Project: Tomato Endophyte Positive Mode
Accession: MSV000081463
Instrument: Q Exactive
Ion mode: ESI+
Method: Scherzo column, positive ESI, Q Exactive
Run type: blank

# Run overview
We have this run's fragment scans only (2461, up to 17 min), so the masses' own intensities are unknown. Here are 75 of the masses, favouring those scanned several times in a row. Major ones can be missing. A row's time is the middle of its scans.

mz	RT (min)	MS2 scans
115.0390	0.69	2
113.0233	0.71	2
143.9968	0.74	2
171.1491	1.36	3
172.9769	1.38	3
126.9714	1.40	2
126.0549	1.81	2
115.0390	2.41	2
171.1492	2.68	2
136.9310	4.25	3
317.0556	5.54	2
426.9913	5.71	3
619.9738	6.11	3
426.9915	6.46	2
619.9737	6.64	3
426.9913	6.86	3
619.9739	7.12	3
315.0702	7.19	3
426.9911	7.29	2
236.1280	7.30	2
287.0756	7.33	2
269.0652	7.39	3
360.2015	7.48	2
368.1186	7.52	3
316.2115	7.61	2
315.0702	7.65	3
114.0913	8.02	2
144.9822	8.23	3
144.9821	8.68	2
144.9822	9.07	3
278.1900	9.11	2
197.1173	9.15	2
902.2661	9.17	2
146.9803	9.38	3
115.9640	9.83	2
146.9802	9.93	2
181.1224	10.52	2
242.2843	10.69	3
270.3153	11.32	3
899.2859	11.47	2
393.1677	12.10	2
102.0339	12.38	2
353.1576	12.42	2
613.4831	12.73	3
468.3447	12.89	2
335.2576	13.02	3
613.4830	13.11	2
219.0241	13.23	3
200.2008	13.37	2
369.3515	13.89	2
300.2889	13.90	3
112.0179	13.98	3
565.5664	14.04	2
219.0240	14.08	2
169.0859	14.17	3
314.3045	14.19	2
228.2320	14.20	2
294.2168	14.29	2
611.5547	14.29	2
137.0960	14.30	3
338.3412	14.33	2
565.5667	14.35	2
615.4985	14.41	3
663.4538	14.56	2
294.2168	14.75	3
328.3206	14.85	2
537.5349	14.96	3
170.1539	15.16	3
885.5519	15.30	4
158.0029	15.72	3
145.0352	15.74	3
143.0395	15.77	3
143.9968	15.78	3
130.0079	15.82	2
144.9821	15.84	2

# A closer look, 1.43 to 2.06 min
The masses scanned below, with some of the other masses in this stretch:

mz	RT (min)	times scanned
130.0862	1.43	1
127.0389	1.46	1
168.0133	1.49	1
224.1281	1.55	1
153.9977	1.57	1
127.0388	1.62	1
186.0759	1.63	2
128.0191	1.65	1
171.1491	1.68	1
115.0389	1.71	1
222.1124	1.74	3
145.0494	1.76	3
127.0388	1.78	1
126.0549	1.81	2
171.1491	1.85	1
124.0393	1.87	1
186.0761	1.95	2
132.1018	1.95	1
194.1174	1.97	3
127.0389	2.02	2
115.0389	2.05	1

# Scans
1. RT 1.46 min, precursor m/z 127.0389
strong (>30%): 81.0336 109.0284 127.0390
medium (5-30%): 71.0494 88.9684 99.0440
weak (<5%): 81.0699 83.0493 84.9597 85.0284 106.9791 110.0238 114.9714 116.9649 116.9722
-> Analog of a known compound (Cc1cc(O)c(C)o1); mass difference +13.9793, +O -H2. (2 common, 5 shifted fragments) That gives C6H6O3 ([M+H]+). The link is tentative.
Peak assignments: 71.0494: C4H7O+ (loss of C2O2); 81.0336: C5H5O+ (loss of CH2O2); 85.0284: C4H5O2+ (loss of C2H2O); 99.0440: C5H7O2+ (loss of CO); 109.0284: C6H5O2+ (loss of H2O); 127.0390: precursor

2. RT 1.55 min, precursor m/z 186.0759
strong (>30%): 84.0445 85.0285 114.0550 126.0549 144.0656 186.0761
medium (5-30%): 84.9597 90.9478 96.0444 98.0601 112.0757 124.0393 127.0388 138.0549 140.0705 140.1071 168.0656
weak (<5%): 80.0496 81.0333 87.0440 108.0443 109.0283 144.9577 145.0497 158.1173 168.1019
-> Ion formula C8H12NO4+; adduct and structure open.
Peak assignments: 84.0445: C4H6NO+ (loss of C4H6O3); 85.0285: C4H5O2+ (loss of C4H7NO2); 96.0444: C5H6NO+ (loss of C3H6O3); 98.0601: C5H8NO+ (loss of C3H4O3); 112.0757: C6H10NO+ (loss of C2H2O3); 114.0550: C5H8NO2+ (loss of C3H4O2); 124.0393: C6H6NO2+ (loss of C2H6O2); 126.0549: C6H8NO2+ (loss of C2H4O2); 127.0388: C6H7O3+ (loss of C2H5NO); 138.0549: C7H8NO2+ (loss of CH4O2); 140.0705: C7H10NO2+ (loss of CH2O2); 144.0656: C6H10NO3+ (loss of C2H2O); 168.0656: C8H10NO3+ (loss of H2O); 186.0761: precursor

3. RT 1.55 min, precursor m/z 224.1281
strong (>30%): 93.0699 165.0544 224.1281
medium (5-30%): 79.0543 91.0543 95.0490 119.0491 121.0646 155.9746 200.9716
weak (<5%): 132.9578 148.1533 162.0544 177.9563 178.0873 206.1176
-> Ion formula C12H18NO3+; adduct and structure open.
Peak assignments: 79.0543: C6H7+ (loss of C6H11NO3); 91.0543: C7H7+ (loss of C5H11NO3); 93.0699: C7H9+ (loss of C5H9NO3); 95.0490: C6H7O+ (loss of C6H11NO2); 119.0491: C8H7O+ (loss of C4H11NO2); 121.0646: C8H9O+ (loss of C4H9NO2); 162.0544: C9H8NO2+; 165.0544: C9H9O3+ (loss of C3H9N); 206.1176: C12H16NO2+ (loss of H2O); 224.1281: precursor

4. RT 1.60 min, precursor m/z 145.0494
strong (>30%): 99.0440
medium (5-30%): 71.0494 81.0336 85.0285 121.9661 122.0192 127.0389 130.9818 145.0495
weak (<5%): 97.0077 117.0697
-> Ion formula C6H9O4+; adduct and structure open.
Peak assignments: 71.0494: C4H7O+ (loss of C2H2O3); 81.0336: C5H5O+ (loss of CH2O2 + H2O); 85.0285: C4H5O2+ (loss of C2H4O2); 99.0440: C5H7O2+ (loss of CH2O2); 127.0389: C6H7O3+ (loss of H2O); 145.0495: precursor

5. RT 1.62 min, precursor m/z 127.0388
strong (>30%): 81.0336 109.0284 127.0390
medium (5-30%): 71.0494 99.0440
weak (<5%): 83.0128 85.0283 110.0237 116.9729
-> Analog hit: a known compound | Cc1cc(O)c(C)o1 | [M+H]+ | delta +13.9793 | +O -H2. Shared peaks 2, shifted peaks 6. Formula C6H6O3, [M+H]+. Reads as CH2 oxidized to a carbonyl. The formula is firmer than the structure.
Peak assignments: 71.0494: C4H7O+ (loss of C2O2); 81.0336: C5H5O+ (loss of CH2O2); 83.0128: C4H3O2+ (loss of C2H4O); 85.0283: C4H5O2+ (loss of C2H2O); 99.0440: C5H7O2+ (loss of CO); 109.0284: C6H5O2+ (loss of H2O); 127.0390: precursor

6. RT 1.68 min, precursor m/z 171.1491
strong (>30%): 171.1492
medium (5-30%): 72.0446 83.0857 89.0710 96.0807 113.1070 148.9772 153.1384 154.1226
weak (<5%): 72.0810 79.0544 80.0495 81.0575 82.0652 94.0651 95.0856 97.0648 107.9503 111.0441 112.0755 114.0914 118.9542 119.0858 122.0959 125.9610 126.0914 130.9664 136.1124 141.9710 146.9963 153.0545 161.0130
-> Likely formula C9H18N2O ([M+H]+, ion C9H19N2O+).
Peak assignments: 72.0446: C3H6NO+ (loss of C6H13N); 79.0544: C6H7+; 82.0652: C5H8N+ (loss of C4H11NO); 83.0857: C6H11+ (loss of C3H8N2O); 89.0710: C3H9N2O+ (loss of C6H10); 94.0651: C6H8N+; 95.0856: C7H11+ (loss of C2H8N2O); 96.0807: C6H10N+ (loss of C3H9NO); 97.0648: C6H9O+ (loss of C3H10N2); 112.0755: C6H10NO+ (loss of C3H9N); 113.1070: C6H13N2+ (loss of C3H6O); 114.0914: C6H12NO+ (loss of C3H7N); 122.0959: C8H12N+; 153.1384: C9H17N2+ (loss of H2O); 154.1226: C9H16NO+ (loss of NH3); 171.1492: precursor
Structure candidates for C9H18N2O [M+H]+, most likely first: 24% 6-amino-N-cyclopropylhexanamide, NCCCCCC(=O)NC1CC1; 5% 2-(cyclohexyldiazenyl)propan-2-ol, CC(C)(O)N=NC1CCCCC1; 71% none of these

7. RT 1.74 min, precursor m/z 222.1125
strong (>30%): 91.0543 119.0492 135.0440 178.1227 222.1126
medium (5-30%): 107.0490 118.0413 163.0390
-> Ion formula C12H16NO3+; adduct and structure open.
Peak assignments: 91.0543: C7H7+ (loss of C5H9NO3); 107.0490: C7H7O+ (loss of C5H9NO2); 118.0413: C8H6O+•; 119.0492: C8H7O+ (loss of C4H9NO2); 135.0440: C8H7O2+ (loss of C4H9NO); 163.0390: C9H7O3+ (loss of C3H9N); 178.1227: C11H16NO+ (loss of CO2); 222.1126: precursor

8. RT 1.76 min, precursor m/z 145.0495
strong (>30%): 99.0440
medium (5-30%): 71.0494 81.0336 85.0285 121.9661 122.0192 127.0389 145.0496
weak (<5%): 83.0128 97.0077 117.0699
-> Ion formula C6H9O4+; adduct and structure open.
Peak assignments: 71.0494: C4H7O+ (loss of C2H2O3); 81.0336: C5H5O+ (loss of CH2O2 + H2O); 85.0285: C4H5O2+ (loss of C2H4O2); 99.0440: C5H7O2+ (loss of CH2O2); 127.0389: C6H7O3+ (loss of H2O); 145.0496: precursor

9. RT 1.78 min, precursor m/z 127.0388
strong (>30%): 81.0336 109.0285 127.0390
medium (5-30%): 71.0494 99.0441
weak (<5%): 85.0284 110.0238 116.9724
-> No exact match. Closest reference: a known compound, Cc1cc(O)c(C)o1 ([M+H]+ 113.0597), shifted by +13.9793 (+O -H2). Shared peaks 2, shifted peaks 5. Likely C6H6O3, observed as [M+H]+. Likely change: CH2 oxidized to a carbonyl. The link is tentative.
Peak assignments: 71.0494: C4H7O+ (loss of C2O2); 81.0336: C5H5O+ (loss of CH2O2); 85.0284: C4H5O2+ (loss of C2H2O); 99.0441: C5H7O2+ (loss of CO); 109.0285: C6H5O2+ (loss of H2O); 127.0390: precursor

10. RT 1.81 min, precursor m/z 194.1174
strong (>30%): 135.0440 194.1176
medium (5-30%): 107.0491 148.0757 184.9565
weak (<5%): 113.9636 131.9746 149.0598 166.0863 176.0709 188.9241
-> Ion formula C11H16NO2+; adduct and structure open.
Peak assignments: 107.0491: C7H7O+ (loss of C4H9NO); 135.0440: C8H7O2+ (loss of C3H9N); 148.0757: C9H10NO+ (loss of C2H6O); 194.1176: precursor

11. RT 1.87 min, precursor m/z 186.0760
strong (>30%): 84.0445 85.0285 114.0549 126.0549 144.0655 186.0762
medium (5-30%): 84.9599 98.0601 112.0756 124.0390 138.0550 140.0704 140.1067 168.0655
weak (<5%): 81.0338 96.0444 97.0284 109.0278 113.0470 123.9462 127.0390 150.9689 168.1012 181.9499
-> Ion formula C8H12NO4+; adduct and structure open.
Peak assignments: 84.0445: C4H6NO+ (loss of C4H6O3); 85.0285: C4H5O2+ (loss of C4H7NO2); 96.0444: C5H6NO+ (loss of C3H6O3); 97.0284: C5H5O2+ (loss of C3H7NO2); 98.0601: C5H8NO+ (loss of C3H4O3); 112.0756: C6H10NO+ (loss of C2H2O3); 114.0549: C5H8NO2+ (loss of C3H4O2); 124.0390: C6H6NO2+ (loss of C2H6O2); 126.0549: C6H8NO2+ (loss of C2H4O2); 127.0390: C6H7O3+ (loss of C2H5NO); 138.0550: C7H8NO2+ (loss of CH4O2); 140.0704: C7H10NO2+ (loss of CH2O2); 144.0655: C6H10NO3+ (loss of C2H2O); 168.0655: C8H10NO3+ (loss of H2O); 186.0762: precursor

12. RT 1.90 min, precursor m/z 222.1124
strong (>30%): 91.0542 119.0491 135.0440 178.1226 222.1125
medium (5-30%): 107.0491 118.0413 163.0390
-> Ion formula C12H16NO3+; adduct and structure open.
Peak assignments: 91.0542: C7H7+ (loss of C5H9NO3); 107.0491: C7H7O+ (loss of C5H9NO2); 118.0413: C8H6O+•; 119.0491: C8H7O+ (loss of C4H9NO2); 135.0440: C8H7O2+ (loss of C4H9NO); 163.0390: C9H7O3+ (loss of C3H9N); 178.1226: C11H16NO+ (loss of CO2); 222.1125: precursor

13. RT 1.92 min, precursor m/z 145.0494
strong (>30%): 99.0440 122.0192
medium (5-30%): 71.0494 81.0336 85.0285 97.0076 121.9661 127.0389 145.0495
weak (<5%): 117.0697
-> Ion formula C6H9O4+; adduct and structure open.
Peak assignments: 71.0494: C4H7O+ (loss of C2H2O3); 81.0336: C5H5O+ (loss of CH2O2 + H2O); 85.0285: C4H5O2+ (loss of C2H4O2); 99.0440: C5H7O2+ (loss of CH2O2); 127.0389: C6H7O3+ (loss of H2O); 145.0495: precursor

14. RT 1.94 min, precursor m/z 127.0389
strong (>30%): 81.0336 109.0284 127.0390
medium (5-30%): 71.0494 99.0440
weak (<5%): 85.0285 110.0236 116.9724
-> Ion formula C6H7O3+; adduct and structure open.
Peak assignments: 71.0494: C4H7O+ (loss of C2O2); 81.0336: C5H5O+ (loss of CH2O2); 85.0285: C4H5O2+ (loss of C2H2O); 99.0440: C5H7O2+ (loss of CO); 109.0284: C6H5O2+ (loss of H2O); 127.0390: precursor

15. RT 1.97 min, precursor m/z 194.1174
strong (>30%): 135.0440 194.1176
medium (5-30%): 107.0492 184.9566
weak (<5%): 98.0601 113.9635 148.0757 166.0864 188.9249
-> Ion formula C11H16NO2+; adduct and structure open.
Peak assignments: 107.0492: C7H7O+ (loss of C4H9NO); 135.0440: C8H7O2+ (loss of C3H9N); 148.0757: C9H10NO+ (loss of C2H6O); 166.0864: C9H12NO2+ (loss of C2H4); 194.1176: precursor

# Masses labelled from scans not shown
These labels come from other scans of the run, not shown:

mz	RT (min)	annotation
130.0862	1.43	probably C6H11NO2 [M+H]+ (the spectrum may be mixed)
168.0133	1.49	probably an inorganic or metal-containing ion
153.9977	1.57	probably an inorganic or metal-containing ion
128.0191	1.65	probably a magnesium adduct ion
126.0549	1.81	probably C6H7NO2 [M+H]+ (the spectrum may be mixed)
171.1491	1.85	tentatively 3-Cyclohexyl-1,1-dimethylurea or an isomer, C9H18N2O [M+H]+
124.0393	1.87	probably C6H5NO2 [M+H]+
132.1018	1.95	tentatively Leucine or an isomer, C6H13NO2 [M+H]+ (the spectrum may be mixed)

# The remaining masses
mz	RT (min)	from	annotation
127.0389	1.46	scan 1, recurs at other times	probably C6H6O3 [M+H]+ (perhaps background, or a peak's tail)
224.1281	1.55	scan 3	C12H18NO3+
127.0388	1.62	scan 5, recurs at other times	probably C6H6O3 [M+H]+ (perhaps background, or a peak's tail)
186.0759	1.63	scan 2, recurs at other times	C8H12NO4+ (perhaps background, or a peak's tail)
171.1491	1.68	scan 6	probably C9H18N2O [M+H]+
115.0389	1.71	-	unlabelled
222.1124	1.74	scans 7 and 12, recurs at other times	C12H16NO3+ (perhaps background, or a peak's tail)
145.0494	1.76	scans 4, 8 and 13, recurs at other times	C6H9O4+ (perhaps background, or a peak's tail)
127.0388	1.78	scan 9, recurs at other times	probably C6H6O3 [M+H]+ (perhaps background, or a peak's tail)
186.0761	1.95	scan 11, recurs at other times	C8H12NO4+ (perhaps background, or a peak's tail)
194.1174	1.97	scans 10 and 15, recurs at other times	C11H16NO2+ (perhaps background, or a peak's tail)
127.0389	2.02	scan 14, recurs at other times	C6H7O3+ (perhaps background, or a peak's tail)
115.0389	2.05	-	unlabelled